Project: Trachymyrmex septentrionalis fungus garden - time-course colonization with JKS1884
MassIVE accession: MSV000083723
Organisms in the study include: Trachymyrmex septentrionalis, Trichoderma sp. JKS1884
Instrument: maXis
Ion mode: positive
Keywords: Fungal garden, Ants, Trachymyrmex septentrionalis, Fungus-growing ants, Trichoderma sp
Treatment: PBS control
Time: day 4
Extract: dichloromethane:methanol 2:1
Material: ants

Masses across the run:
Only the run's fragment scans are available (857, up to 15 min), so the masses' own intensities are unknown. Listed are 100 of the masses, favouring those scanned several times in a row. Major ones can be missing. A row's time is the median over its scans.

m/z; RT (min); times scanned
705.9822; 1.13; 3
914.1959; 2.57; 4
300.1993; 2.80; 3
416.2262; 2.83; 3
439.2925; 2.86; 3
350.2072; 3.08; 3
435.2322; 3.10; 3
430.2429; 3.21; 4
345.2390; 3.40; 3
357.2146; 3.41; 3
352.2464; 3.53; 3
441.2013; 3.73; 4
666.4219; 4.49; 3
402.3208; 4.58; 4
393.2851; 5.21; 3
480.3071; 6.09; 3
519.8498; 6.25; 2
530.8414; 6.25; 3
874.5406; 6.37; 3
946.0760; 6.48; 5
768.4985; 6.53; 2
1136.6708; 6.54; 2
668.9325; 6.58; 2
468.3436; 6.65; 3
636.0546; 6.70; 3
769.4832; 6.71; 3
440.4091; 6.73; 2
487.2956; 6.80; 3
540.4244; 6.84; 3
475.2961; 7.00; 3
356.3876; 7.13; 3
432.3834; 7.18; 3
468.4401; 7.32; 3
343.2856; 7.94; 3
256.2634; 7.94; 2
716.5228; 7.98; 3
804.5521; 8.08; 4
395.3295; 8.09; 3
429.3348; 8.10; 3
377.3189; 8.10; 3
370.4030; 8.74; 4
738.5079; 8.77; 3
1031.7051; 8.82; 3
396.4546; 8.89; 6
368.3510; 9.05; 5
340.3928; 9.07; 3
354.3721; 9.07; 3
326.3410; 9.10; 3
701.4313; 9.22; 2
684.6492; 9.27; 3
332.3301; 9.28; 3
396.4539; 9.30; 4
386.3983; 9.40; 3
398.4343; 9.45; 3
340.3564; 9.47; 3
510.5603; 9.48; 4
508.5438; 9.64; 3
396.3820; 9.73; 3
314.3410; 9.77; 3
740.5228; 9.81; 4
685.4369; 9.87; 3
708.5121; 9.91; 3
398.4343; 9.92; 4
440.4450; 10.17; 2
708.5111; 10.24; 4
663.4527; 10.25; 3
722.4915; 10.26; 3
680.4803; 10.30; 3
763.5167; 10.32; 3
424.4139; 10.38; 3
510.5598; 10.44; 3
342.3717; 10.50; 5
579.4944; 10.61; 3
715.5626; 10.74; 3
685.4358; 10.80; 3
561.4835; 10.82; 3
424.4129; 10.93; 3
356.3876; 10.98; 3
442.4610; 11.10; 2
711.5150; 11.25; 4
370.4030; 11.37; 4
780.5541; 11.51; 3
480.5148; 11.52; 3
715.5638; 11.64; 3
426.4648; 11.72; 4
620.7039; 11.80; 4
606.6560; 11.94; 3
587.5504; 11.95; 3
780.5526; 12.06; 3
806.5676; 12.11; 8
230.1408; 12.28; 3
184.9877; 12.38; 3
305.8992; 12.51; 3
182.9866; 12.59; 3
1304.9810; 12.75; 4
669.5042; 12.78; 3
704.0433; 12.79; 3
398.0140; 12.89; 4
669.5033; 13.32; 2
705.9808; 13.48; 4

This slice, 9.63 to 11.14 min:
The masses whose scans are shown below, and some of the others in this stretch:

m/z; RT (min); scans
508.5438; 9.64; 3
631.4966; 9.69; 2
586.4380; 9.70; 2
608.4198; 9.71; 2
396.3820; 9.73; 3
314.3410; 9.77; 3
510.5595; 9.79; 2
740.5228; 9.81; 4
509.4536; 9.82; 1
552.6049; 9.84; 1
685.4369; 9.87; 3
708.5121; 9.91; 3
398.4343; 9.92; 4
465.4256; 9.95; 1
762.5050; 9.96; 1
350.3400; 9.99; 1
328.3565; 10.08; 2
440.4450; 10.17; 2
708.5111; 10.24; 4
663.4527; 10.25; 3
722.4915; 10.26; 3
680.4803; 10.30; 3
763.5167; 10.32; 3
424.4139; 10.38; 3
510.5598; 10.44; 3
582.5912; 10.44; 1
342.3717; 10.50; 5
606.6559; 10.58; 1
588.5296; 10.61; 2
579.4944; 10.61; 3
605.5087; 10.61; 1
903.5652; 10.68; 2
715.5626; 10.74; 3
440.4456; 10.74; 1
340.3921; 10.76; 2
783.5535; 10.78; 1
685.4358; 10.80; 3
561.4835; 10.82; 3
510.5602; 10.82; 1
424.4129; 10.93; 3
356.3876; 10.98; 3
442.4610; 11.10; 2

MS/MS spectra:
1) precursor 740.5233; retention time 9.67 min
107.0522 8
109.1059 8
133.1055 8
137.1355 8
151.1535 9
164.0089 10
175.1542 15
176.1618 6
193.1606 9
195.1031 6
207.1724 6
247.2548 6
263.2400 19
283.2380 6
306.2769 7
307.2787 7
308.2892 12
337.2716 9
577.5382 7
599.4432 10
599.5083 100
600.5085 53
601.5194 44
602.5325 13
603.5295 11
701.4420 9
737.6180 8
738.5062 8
phosphatidylethanolamine; PE 36:4; C41H74NO8P; [M+H]+. Sum composition; the individual chains are not resolved.
Annotated peaks:
  193.1606 C13H21O+
  195.1031 C11H15O3+
  263.2400 C18H31O+
  599.5083 C39H67O4+ loss of C2H8NO4P
  601.5194 C39H69O4+ loss of C2H6NO4P

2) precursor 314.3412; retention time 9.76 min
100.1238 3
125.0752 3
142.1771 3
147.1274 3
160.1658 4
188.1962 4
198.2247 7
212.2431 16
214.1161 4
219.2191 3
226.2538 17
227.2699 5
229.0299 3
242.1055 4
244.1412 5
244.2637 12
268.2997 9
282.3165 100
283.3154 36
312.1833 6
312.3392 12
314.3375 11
Tentative composition C20H44NO+. A better scan would help confirm this.
Annotated peaks:
  226.2538 C15H32N+ loss of C5H12O
  244.2637 C15H34NO+ loss of C5H10
  268.2997 C18H38N+ loss of C2H6O
  282.3165 C19H40N+ loss of CH4O

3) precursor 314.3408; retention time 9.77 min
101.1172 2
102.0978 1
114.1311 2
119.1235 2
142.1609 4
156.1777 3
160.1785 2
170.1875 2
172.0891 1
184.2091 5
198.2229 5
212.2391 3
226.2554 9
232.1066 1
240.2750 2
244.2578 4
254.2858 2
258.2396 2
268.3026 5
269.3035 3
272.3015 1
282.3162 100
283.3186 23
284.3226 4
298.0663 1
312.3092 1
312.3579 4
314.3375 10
Tentative composition C20H44NO+. A better scan would help confirm this.
Annotated peaks:
  198.2229 C13H28N+ loss of C7H16O
  226.2554 C15H32N+ loss of C5H12O
  268.3026 C18H38N+ loss of C2H6O
  282.3162 C19H40N+ loss of CH4O

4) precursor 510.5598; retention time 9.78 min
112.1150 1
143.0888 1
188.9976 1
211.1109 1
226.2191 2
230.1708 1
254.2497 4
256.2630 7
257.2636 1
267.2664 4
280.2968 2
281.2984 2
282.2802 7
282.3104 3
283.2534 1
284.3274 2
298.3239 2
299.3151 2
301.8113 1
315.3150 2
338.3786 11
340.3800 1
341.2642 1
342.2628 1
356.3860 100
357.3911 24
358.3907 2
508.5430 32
Tentative composition C34H72NO+. A better scan would help confirm this.

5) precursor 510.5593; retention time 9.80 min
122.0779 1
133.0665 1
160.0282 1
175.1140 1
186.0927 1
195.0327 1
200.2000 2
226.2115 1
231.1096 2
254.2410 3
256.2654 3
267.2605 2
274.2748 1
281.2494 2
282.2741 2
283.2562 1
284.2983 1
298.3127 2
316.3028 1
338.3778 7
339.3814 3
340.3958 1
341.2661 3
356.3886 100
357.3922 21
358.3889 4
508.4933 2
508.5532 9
Tentative composition C34H72NO+.
Annotated peaks:
  338.3778 C23H48N+ loss of C11H24O
  356.3886 C23H50NO+ loss of C11H22

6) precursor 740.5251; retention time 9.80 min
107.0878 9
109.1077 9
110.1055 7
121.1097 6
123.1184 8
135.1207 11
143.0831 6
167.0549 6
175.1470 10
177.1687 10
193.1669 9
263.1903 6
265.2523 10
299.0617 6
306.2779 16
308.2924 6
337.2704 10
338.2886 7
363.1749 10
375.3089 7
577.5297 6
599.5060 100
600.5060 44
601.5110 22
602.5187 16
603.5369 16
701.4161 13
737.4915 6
PE 36:4, C41H74NO8P, [M+H]+; phosphatidylethanolamine by its class-specific fragments. Sum composition; the individual chains are not resolved.
Annotated peaks:
  123.1184 C9H15+
  265.2523 C18H33O+
  375.3089 C28H39+
  599.5060 C39H67O4+ loss of C2H8NO4P
  602.5187 C38H68NO4+ loss of C3H7O4P
  603.5369 C39H71O4+ loss of C2H4NO4P

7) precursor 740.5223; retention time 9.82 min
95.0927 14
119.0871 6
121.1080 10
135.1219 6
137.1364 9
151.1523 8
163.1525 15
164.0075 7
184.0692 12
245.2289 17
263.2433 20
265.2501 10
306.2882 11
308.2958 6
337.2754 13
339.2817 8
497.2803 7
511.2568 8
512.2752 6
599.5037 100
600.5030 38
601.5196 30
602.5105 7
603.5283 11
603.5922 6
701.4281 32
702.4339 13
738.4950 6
Ion formula C41H75NO8P+; adduct and structure open. Likely class: Glycerophospholipids.
Annotated peaks:
  119.0871 C9H11+
  245.2289 C18H29+
  308.2958 C20H38NO+
  337.2754 C21H37O3+
  599.5037 C39H67O4+ loss of C2H8NO4P
  600.5030 C38H66NO4+ loss of C3H9O4P
  601.5196 C39H69O4+ loss of C2H6NO4P

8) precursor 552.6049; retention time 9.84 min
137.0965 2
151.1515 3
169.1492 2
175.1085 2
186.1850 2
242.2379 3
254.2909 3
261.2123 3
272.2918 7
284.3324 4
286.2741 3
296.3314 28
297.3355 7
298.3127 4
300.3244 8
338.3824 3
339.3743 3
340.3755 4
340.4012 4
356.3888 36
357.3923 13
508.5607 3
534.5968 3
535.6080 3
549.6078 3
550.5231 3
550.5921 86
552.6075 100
Tentative composition C37H78NO+.

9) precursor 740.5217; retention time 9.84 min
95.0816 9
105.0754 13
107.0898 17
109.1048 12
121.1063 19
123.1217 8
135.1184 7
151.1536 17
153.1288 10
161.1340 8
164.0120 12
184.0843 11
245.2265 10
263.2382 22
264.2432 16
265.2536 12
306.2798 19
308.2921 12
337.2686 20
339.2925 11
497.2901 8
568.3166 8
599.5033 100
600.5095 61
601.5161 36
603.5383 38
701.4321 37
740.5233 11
Lipid: PE 36:4 (C41H74NO8P, [M+H]+).
Annotated peaks:
  135.1184 C10H15+
  153.1288 C10H17O+
  161.1340 C12H17+
  164.0120 C4H7NO4P+
  245.2265 C18H29+
  263.2382 C18H31O+
  265.2536 C18H33O+
  306.2798 C20H36NO+
  339.2925 C21H39O3+
  599.5033 C39H67O4+ loss of C2H8NO4P
  603.5383 C39H71O4+ loss of C2H4NO4P
  740.5233 C41H75NO8P+ (precursor)

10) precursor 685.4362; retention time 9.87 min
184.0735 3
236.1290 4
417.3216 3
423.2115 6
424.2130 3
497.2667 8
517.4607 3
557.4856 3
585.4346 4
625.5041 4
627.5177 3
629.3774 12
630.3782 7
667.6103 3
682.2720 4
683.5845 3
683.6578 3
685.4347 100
Tentative composition C42H63NaO4P+. Another ion of the same compound would help confirm this.

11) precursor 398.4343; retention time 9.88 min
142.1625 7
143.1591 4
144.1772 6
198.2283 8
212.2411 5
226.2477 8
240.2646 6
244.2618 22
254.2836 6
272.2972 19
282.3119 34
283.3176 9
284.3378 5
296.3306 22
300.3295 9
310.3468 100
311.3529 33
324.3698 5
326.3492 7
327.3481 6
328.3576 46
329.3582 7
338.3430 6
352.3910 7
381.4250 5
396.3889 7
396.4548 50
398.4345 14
Tentative composition C26H56NO+. A better scan would help confirm this.
Annotated peaks:
  272.2972 C17H38NO+ loss of C9H18
  300.3295 C19H42NO+ loss of C7H14
  310.3468 C21H44N+ loss of C5H12O
  328.3576 C21H46NO+ loss of C5H10
  398.4345 C26H56NO+ (precursor)

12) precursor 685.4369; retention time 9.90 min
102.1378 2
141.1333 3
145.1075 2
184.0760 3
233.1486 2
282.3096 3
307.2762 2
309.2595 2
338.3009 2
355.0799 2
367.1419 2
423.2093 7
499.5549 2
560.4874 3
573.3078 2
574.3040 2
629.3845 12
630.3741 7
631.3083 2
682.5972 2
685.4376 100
Tentative composition C42H63NaO4P+. Another ion of the same compound would help confirm this.

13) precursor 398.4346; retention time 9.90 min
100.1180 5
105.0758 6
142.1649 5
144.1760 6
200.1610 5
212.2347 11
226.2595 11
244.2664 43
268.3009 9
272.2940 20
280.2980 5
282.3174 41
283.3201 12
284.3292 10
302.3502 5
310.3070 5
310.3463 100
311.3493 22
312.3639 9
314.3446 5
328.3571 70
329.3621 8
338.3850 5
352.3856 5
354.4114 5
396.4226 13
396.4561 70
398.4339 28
Tentative composition C26H56NO+. A better scan would help confirm this.

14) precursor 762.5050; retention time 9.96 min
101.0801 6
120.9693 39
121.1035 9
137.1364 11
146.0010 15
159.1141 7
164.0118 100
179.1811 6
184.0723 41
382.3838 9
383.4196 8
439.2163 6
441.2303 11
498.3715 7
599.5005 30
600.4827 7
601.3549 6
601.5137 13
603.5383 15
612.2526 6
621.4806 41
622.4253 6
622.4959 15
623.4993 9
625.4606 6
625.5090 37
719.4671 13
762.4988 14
Tentative composition C41H74NNaO8P+. Likely class: Glycerophospholipids.
Annotated peaks:
  120.9693 C2H2O4P+
  146.0010 C4H5NO3P+
  179.1811 C13H23+
  719.4671 C39H69NaO8P+ loss of C2H5N

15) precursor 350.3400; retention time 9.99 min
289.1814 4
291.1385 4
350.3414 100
Tentative composition C21H45NNaO+. Another ion of the same compound would help confirm this.

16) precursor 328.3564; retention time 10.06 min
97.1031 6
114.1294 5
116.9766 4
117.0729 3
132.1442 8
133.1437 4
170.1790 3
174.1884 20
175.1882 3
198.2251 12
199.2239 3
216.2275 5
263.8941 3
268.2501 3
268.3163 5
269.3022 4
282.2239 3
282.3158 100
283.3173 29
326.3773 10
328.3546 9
Ion C21H46NO+, likely [M+H]+ of C21H45NO; structure open. A better scan would help confirm this.
Annotated peaks:
  114.1294 C7H16N+
  282.3158 C19H40N+ loss of C2H6O

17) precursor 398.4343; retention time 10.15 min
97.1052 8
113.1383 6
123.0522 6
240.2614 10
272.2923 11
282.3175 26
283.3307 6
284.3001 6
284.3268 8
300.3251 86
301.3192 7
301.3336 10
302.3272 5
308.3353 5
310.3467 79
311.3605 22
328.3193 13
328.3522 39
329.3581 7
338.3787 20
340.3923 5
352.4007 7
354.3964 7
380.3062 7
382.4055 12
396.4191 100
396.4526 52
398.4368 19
Tentative composition C26H56NO+.

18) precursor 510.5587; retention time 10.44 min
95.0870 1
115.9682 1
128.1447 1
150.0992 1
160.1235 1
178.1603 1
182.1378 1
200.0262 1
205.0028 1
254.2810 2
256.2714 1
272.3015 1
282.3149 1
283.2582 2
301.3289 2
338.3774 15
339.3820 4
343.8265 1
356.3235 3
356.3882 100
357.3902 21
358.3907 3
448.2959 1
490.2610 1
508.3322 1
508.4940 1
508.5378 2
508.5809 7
Tentative composition C34H72NO+. A better scan would help confirm this.
Annotated peaks:
  356.3882 C23H50NO+ loss of C11H22

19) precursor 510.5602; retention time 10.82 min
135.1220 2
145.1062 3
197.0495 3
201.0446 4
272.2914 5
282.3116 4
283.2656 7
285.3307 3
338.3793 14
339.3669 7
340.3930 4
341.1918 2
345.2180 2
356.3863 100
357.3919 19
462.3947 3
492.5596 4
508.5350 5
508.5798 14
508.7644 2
Tentative composition C34H72NO+. A better scan would help confirm this.

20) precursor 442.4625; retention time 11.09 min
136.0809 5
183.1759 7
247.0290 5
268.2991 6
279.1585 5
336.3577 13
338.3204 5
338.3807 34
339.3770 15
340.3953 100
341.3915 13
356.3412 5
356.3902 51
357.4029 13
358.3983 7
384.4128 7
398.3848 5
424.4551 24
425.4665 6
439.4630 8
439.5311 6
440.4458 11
Losses from the precursor: H2O to 424.4551. Candidate ion formulas, none certain: C28H60NO2+ 0.90. The first would be C28H59NO2 as [M+H]+. Under C28H60NO2+: fragment formulas: 424.4551 C28H58NO+, 356.3902 C23H50NO+, 340.3953 C23H50N+, 338.3807 C23H48N+, 183.1759 C12H23O+.

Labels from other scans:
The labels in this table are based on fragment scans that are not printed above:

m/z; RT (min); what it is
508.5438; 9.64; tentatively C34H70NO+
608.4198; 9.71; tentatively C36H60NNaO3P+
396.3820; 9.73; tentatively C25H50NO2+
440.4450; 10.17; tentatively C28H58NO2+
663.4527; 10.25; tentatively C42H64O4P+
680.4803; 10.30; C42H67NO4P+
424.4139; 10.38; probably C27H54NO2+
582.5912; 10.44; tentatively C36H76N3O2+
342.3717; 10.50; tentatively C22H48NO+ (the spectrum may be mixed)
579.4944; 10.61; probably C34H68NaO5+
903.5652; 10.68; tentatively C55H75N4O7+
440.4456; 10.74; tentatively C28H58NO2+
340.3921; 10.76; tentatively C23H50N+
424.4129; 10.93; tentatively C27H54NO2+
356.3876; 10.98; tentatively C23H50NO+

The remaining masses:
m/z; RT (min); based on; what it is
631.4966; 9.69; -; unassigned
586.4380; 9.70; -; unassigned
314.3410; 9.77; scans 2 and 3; tentatively C20H44NO+
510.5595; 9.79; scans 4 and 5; tentatively C34H72NO+
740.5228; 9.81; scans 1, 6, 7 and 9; PE 36:4, C41H74NO8P [M+H]+
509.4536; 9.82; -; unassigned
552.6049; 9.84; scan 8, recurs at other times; tentatively C37H78NO+ (perhaps background, or a peak's tail)
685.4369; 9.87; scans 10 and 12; tentatively C42H63NaO4P+
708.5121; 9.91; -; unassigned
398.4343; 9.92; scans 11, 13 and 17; tentatively C26H56NO+
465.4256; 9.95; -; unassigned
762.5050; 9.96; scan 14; tentatively C41H74NNaO8P+
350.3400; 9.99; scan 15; tentatively C21H45NNaO+
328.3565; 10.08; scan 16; probably C21H45NO [M+H]+
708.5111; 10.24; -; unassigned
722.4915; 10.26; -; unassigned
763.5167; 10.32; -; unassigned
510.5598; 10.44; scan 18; tentatively C34H72NO+
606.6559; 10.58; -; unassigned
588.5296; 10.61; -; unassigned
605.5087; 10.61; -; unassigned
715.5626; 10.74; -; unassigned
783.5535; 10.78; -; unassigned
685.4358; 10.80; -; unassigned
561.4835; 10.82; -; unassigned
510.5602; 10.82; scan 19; tentatively C34H72NO+
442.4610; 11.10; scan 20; unassigned